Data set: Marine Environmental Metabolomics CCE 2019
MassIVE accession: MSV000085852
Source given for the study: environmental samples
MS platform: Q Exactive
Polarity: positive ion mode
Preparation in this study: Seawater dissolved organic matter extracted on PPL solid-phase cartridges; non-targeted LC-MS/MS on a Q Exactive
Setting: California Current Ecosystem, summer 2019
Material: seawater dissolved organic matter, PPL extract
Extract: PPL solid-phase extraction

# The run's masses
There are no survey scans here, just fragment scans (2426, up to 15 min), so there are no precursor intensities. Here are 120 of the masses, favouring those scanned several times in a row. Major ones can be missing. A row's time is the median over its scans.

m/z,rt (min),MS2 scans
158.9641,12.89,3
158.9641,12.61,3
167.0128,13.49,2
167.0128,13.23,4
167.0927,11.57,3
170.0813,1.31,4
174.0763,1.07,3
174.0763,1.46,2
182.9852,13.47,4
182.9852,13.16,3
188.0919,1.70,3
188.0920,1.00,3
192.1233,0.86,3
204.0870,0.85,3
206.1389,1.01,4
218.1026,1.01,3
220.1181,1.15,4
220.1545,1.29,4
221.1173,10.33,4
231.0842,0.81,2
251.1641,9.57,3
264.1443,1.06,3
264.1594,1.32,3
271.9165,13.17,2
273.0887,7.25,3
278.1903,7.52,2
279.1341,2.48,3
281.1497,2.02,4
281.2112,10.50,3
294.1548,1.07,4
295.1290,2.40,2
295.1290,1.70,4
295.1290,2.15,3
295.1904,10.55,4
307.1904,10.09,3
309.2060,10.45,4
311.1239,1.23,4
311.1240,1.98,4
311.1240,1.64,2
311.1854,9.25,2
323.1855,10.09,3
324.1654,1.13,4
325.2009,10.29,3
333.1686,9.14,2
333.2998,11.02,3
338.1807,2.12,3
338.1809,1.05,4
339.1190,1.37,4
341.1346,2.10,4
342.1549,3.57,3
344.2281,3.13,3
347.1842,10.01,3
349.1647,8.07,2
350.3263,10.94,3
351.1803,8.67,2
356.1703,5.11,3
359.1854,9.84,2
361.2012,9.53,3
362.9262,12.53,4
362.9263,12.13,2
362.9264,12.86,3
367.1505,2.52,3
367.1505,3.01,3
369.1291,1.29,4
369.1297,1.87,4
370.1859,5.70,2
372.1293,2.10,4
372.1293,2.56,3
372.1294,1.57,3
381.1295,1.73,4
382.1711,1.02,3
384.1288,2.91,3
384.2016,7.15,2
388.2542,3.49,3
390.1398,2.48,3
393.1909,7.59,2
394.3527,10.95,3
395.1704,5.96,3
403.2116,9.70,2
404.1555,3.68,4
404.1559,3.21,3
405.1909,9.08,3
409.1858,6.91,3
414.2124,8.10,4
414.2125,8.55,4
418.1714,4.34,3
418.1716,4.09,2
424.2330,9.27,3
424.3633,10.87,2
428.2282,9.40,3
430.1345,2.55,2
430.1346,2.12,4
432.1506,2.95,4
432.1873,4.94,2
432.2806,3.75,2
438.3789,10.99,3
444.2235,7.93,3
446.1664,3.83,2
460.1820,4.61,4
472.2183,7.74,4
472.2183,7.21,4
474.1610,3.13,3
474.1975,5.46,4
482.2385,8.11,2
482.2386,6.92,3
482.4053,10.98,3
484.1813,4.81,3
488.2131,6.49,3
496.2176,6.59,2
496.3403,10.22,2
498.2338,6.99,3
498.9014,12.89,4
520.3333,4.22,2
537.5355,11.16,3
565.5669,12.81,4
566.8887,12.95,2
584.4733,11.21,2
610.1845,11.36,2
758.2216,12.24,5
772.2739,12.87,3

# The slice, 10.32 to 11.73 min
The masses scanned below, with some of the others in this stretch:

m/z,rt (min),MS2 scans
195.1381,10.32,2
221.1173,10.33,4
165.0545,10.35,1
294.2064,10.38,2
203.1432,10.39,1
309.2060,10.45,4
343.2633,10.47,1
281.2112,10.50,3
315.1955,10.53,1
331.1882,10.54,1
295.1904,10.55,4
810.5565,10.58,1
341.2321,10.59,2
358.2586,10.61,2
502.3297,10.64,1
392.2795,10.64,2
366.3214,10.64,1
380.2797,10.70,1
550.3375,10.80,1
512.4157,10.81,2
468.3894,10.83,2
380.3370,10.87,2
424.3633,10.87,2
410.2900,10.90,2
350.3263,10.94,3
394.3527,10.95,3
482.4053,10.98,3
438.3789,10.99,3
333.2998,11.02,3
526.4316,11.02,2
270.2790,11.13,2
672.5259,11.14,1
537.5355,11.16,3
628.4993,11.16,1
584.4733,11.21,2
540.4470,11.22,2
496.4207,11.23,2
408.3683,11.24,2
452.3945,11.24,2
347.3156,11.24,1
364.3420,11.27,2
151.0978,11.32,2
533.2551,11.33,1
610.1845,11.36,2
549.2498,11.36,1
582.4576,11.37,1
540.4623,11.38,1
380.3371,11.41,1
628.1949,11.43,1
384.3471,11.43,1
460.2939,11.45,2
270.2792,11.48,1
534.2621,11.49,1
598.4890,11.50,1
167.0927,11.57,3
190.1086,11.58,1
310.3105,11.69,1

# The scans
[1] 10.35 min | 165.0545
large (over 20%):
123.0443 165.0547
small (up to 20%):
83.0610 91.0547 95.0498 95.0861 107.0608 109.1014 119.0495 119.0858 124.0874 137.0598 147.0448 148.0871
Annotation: Composition C9H9O3+; not identified further.
Annotated peaks: m/z 165.0547 C9H9O3+ (precursor); m/z 147.0448 C9H7O2+ (loss of H2O); m/z 137.0598 C8H9O2+ (loss of CO); m/z 123.0443 C7H7O2+ (loss of C2H2O); m/z 119.0495 C8H7O+ (loss of CH2O2); m/z 95.0498 C6H7O+ (loss of C3H2O2); m/z 91.0547 C7H7+ (loss of C2H2O3)

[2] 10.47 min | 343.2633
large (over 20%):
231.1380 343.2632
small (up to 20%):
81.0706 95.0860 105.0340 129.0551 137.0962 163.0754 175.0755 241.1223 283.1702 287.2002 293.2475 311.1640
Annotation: Composition C23H35O2+; not identified further.
Annotated peaks: m/z 343.2632 C23H35O2+ (precursor); m/z 231.1380 C15H19O2+; m/z 175.0755 C11H11O2+; m/z 163.0754 C10H11O2+; m/z 105.0340 C7H5O+; m/z 95.0860 C7H11+

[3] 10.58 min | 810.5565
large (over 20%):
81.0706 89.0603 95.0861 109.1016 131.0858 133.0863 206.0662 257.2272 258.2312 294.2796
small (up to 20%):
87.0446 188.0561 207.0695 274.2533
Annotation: Low-mass fragments fit 133.0863 C6H13O3+, 131.0858 C10H11+, 109.1016 C8H13+, 95.0861 C7H11+, 89.0603 C4H9O2+, 87.0446 C4H7O2+, 81.0706 C6H9+.

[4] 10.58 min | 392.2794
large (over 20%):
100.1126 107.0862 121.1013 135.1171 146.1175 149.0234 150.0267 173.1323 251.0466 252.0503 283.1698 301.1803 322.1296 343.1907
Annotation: Ion formula probably C23H38NO4+.
Annotated peaks: m/z 173.1323 C13H17+; m/z 149.0234 C8H5O3+; m/z 146.1175 C7H16NO2+; m/z 135.1171 C10H15+; m/z 121.1013 C9H13+; m/z 107.0862 C8H11+; m/z 100.1126 C6H14N+

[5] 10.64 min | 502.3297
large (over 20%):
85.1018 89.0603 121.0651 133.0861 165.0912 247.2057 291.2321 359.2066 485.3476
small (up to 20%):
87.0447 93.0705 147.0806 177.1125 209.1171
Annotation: Low-mass fragments fit 147.0806 C10H11O+, 133.0861 C6H13O3+, 121.0651 C8H9O+, 93.0705 C7H9+, 89.0603 C4H9O2+, 87.0447 C4H7O2+, 85.1018 C6H13+.

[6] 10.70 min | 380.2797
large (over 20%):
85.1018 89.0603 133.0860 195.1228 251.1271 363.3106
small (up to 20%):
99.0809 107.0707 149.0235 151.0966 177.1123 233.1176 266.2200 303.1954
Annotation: Composition C22H38NO4+; not identified further.
Possible structures for C22H34O4 [M+NH4]+ (probability): Linearol, C=C1CC23CC1CCC2C1(C)CCC(O)C(C)(COC(C)=O)C1CC3O (0.09); Annosquamosin A (terpene), CC(=O)OCC1(O)CC23CCC4C(C)(C=O)CCCC4(C)C2CCC1C3 (0.06); other (0.85)
Annotated peaks: m/z 151.0966 C6H15O4+; m/z 149.0235 C8H5O3+; m/z 107.0707 C4H11O3+; m/z 99.0809 C6H11O+; m/z 85.1018 C6H13+

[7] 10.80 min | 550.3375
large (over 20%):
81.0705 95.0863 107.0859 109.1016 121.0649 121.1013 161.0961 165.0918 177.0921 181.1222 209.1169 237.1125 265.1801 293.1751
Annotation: Likely formula C30H44O8 ([M+NH4]+, ion C30H48NO8+).
Annotated peaks: m/z 293.1751 C17H25O4+; m/z 265.1801 C16H25O3+; m/z 237.1125 C13H17O4+; m/z 181.1222 C11H17O2+; m/z 177.0921 C11H13O2+; m/z 165.0918 C10H13O2+; m/z 161.0961 C11H13O+; m/z 121.1013 C9H13+; m/z 121.0649 C8H9O+; m/z 109.1016 C8H13+; m/z 107.0859 C8H11+; m/z 95.0863 C7H11+; m/z 81.0705 C6H9+

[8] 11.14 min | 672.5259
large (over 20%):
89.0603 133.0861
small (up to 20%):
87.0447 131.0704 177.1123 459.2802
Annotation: Likely formula C34H70O11 ([M+NH4]+, ion C34H74NO11+). Class: Organooxygen compounds.
Possible structures for C34H70O11 [M+NH4]+ (probability): CCCCCCCCCCCCCCOCCOCCOCCOCCOCCOCCOCCOCCOCCOCCO (0.28); CCCCCCCCCCCCC(C)OCCOCCOCCOCCOCCOCCOCCOCCOCCOCCO (in silico) (0.05); other (0.67)
Annotated peaks: m/z 177.1123 C8H17O4+; m/z 133.0861 C6H13O3+; m/z 89.0603 C4H9O2+; m/z 87.0447 C4H7O2+

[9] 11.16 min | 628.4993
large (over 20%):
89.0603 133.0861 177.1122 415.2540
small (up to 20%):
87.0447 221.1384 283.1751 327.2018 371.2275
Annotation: Tentatively CCCCCCCCCCCCCCOCCOCCOCCOCCOCCOCCOCCOCCOCCO or a related isomer (C32H66O10, [M+NH4]+).
Annotated peaks: m/z 221.1384 C10H21O5+; m/z 177.1122 C8H17O4+; m/z 133.0861 C6H13O3+; m/z 89.0603 C4H9O2+; m/z 87.0447 C4H7O2+

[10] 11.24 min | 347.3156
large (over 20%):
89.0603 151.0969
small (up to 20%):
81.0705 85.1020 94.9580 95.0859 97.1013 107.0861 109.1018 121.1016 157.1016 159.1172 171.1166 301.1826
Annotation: Tentatively 2-[2-(2-tetradecoxyethoxy)ethoxy]ethanol, CCCCCCCCCCCCCCOCCOCCOCCO or a related isomer (C20H42O4, [M+H]+). Class: Organooxygen compounds.
Annotated peaks: m/z 151.0969 C6H15O4+; m/z 121.1016 C9H13+; m/z 109.1018 C8H13+; m/z 107.0861 C8H11+; m/z 97.1013 C7H13+; m/z 95.0859 C7H11+; m/z 85.1020 C6H13+; m/z 81.0705 C6H9+

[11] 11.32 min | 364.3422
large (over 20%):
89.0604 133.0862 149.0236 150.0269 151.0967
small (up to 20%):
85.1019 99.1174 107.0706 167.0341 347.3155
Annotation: Elutes with scan 10, and together they fit one molecule, C20H42O4, as [M+H]+ there and [M+NH4]+ here. So this ion is probably C20H46NO4+.
Possible structures for C20H42O4 [M+NH4]+ (probability): 2-[2-(2-tetradecoxyethoxy)ethoxy]ethanol, CCCCCCCCCCCCCCOCCOCCOCCO (0.30); other (0.70)
Annotated peaks: m/z 151.0967 C6H15O4+; m/z 107.0706 C4H11O3+; m/z 85.1019 C6H13+

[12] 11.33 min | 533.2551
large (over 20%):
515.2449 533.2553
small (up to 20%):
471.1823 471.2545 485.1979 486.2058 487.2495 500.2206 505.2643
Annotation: Likely formula C33H32N4O3 ([M+H]+, ion C33H33N4O3+). Class: Tetrapyrroles and derivatives.
Annotated peaks: m/z 533.2553 C33H33N4O3+ (precursor); m/z 515.2449 C33H31N4O2+ (loss of H2O); m/z 485.1979 C31H25N4O2+

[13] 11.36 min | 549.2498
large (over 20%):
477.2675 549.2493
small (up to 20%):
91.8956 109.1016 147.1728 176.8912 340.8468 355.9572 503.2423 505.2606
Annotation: Likely formula C33H32N4O4 ([M+H]+, ion C33H33N4O4+). A better scan would help confirm this.
Possible structures for C33H32N4O4 [M+H]+ (probability): C=Cc1c(C)c2cc3nc4c5c6nc(cc7[nH]c(cc1[nH]2)c(C)c7CC)C(C)=C6C(=O)OC5(O)C(=O)CCC4C3C (0.15); C=Cc1c(C)c2cc3nc(c4c5[nH]c(cc6nc(cc1[nH]2)C(C)=C6CC)c(C)c5C(=O)OC4=O)C(CCC=O)C3C (in silico) (0.06); other (0.79)
Annotated peaks: m/z 549.2493 C33H33N4O4+ (precursor); m/z 505.2606 C32H33N4O2+ (loss of CO2); m/z 477.2675 C31H33N4O+ (loss of C2O3); m/z 109.1016 C8H13+

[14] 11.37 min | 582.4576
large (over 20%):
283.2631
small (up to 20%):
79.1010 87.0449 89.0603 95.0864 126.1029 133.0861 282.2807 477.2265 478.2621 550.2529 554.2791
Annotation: Composition C30H64NO9+; not identified further.

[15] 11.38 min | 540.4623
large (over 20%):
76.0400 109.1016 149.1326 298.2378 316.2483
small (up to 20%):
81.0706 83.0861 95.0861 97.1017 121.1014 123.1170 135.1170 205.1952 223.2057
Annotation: Composition C32H62NO5+; not identified further. Class: Carboxylic acids and derivatives.
Annotated peaks: m/z 223.2057 C15H27O+; m/z 205.1952 C15H25+; m/z 149.1326 C11H17+; m/z 135.1170 C10H15+; m/z 123.1170 C9H15+; m/z 121.1014 C9H13+; m/z 109.1016 C8H13+; m/z 97.1017 C7H13+; m/z 95.0861 C7H11+; m/z 83.0861 C6H11+; m/z 81.0706 C6H9+; m/z 76.0400 C2H6NO2+

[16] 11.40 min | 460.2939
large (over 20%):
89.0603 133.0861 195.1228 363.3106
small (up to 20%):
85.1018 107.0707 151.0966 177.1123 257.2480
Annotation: Composition C20H46NO8S+; not identified further. Class: Organic sulfuric acids and derivatives.
Annotated peaks: m/z 257.2480 C16H33O2+; m/z 195.1228 C8H19O5+; m/z 177.1123 C8H17O4+; m/z 151.0966 C6H15O4+; m/z 133.0861 C6H13O3+; m/z 107.0707 C4H11O3+; m/z 89.0603 C4H9O2+; m/z 85.1018 C6H13+

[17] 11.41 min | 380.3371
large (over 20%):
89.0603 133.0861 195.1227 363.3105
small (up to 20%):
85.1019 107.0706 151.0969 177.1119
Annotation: [M+NH4]+ of C20H42O5; probably 3,6,9,12-Tetraoxatetracosan-1-ol, CCCCCCCCCCCCOCCOCCOCCOCCO or a near isomer.
Annotated peaks: m/z 195.1227 C8H19O5+; m/z 151.0969 C6H15O4+; m/z 107.0706 C4H11O3+; m/z 85.1019 C6H13+

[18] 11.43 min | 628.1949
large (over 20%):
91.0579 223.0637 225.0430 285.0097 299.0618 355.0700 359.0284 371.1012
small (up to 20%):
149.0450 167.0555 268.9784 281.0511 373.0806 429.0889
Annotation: Likely siloxane background ion.

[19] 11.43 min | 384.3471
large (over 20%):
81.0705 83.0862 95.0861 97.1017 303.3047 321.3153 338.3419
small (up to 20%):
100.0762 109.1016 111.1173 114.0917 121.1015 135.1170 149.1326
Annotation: Likely formula C23H45NO3 ([M+H]+, ion C23H46NO3+).
Possible structures for C23H45NO3 [M+H]+ (probability): 23-amino-23-oxotricosanoic acid, NC(=O)CCCCCCCCCCCCCCCCCCCCCC(=O)O (0.14); other (0.86)
Annotated peaks: m/z 149.1326 C11H17+; m/z 135.1170 C10H15+; m/z 121.1015 C9H13+; m/z 114.0917 C6H12NO+; m/z 111.1173 C8H15+; m/z 109.1016 C8H13+; m/z 100.0762 C5H10NO+; m/z 97.1017 C7H13+; m/z 95.0861 C7H11+; m/z 83.0862 C6H11+; m/z 81.0705 C6H9+

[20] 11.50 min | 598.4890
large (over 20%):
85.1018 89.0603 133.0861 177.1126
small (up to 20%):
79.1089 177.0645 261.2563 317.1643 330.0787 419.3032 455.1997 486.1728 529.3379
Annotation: Likely formula C31H64O9 ([M+NH4]+, ion C31H68NO9+). Class: Organooxygen compounds.
Possible structures for C31H64O9 [M+NH4]+ (probability): CCCCCCCCCCCCCCCOCCOCCOCCOCCOCCOCCOCCOCCO (0.48); CC(C)CCCC(C)CCCC(C)CCOCCOCCOCCOCCOCCOCCOCCOCCO (0.05); CCCCCCCCCCCCCOCC(C)OCC(C)OCCOCCOCCOCCOCCOCCO (0.03); other (0.44)
Annotated peaks: m/z 85.1018 C6H13+

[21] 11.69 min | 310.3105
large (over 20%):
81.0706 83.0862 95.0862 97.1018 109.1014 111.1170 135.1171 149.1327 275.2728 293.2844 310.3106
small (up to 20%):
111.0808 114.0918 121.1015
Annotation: Probably FA 20:1 amide, C20H39NO, as [M+H]+.
Annotated peaks: m/z 310.3106 C20H40NO+ (precursor); m/z 293.2844 C20H37O+ (loss of NH3); m/z 149.1327 C11H17+; m/z 135.1171 C10H15+; m/z 121.1015 C9H13+; m/z 114.0918 C6H12NO+; m/z 111.1170 C8H15+; m/z 111.0808 C7H11O+; m/z 109.1014 C8H13+; m/z 97.1018 C7H13+; m/z 95.0862 C7H11+; m/z 83.0862 C6H11+; m/z 81.0706 C6H9+

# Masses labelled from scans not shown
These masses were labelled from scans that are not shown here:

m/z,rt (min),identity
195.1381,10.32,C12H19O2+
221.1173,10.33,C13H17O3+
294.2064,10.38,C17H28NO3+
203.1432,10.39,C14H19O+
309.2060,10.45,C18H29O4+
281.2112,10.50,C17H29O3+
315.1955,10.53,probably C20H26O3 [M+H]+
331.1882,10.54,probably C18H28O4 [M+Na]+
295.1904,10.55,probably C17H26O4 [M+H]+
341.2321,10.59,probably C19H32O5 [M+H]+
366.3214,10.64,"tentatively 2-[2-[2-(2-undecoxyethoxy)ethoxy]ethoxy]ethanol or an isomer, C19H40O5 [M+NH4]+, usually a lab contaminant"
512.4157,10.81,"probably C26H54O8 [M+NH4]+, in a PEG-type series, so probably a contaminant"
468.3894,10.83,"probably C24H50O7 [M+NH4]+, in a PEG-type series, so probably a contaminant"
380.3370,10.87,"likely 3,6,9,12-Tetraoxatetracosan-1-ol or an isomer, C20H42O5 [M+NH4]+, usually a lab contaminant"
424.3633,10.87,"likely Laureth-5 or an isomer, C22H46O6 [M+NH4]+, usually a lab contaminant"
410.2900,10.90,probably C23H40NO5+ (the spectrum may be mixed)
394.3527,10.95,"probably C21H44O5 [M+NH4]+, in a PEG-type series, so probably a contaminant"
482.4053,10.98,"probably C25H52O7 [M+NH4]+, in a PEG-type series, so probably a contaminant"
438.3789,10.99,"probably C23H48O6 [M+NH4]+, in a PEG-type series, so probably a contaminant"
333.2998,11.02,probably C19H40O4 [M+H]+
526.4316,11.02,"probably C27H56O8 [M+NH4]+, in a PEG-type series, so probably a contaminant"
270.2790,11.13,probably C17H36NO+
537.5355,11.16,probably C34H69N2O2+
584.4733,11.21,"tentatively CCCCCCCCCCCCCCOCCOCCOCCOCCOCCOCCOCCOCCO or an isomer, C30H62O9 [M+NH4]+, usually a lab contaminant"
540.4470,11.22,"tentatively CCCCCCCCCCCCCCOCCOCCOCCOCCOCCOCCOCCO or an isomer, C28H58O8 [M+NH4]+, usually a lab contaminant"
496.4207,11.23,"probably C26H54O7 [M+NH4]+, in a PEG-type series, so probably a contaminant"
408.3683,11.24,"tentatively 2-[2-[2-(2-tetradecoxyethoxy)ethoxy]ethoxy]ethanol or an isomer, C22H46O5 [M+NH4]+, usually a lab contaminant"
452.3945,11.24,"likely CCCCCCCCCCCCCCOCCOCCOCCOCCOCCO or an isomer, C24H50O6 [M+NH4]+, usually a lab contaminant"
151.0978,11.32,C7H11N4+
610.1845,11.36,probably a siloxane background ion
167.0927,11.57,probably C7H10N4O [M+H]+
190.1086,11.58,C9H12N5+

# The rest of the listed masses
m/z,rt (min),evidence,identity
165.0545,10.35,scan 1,C9H9O3+
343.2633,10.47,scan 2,C23H35O2+
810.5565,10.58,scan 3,unknown
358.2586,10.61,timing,probably [M+NH4]+ of the molecule that gives 341.2321 (C19H32O5)
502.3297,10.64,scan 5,unknown
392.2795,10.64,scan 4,tentatively C23H38NO4+
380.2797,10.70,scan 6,C22H38NO4+
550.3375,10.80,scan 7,probably C30H44O8 [M+NH4]+
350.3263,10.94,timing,probably [M+NH4]+ of the molecule that gives 333.2998 (C19H40O4)
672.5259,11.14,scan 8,"probably C34H70O11 [M+NH4]+, in a PEG-type series, so probably a contaminant"
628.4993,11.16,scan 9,"tentatively CCCCCCCCCCCCCCOCCOCCOCCOCCOCCOCCOCCOCCOCCO or an isomer, C32H66O10 [M+NH4]+, usually a lab contaminant"
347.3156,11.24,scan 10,"tentatively 2-[2-(2-tetradecoxyethoxy)ethoxy]ethanol or an isomer, C20H42O4 [M+H]+, usually a lab contaminant"
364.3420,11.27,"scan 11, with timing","probably [M+NH4]+ of the molecule that gives 347.3156 (tentatively 2-[2-(2-tetradecoxyethoxy)ethoxy]ethanol or an isomer), usually a lab contaminant"
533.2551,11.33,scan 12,probably C33H32N4O3 [M+H]+
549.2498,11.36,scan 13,probably C33H32N4O4 [M+H]+
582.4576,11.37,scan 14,probably C30H64NO9+
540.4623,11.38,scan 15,C32H62NO5+
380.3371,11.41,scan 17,"likely 3,6,9,12-Tetraoxatetracosan-1-ol or an isomer, C20H42O5 [M+NH4]+, usually a lab contaminant"
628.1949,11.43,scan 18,probably a siloxane background ion
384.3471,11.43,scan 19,probably C23H45NO3 [M+H]+
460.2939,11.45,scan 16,C20H46NO8S+
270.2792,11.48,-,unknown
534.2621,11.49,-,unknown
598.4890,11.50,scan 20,probably C31H64O9 [M+NH4]+
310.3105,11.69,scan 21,"likely FA 20:1 amide, C20H39NO [M+H]+, usually a lab contaminant"

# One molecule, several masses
- At 10.59 min, 2 masses probably come from one molecule, C19H32O5: 341.2321 [M+H]+ and 358.2586 [M+NH4]+.
- At 11.02 min, 2 masses probably come from one molecule, C19H40O4: 333.2998 [M+H]+ and 350.3263 [M+NH4]+.
- At 11.24 min, 2 masses probably come from one molecule, tentatively 2-[2-(2-tetradecoxyethoxy)ethoxy]ethanol or an isomer (C20H42O4), usually a lab contaminant: 347.3156 [M+H]+ and 364.3420 [M+NH4]+.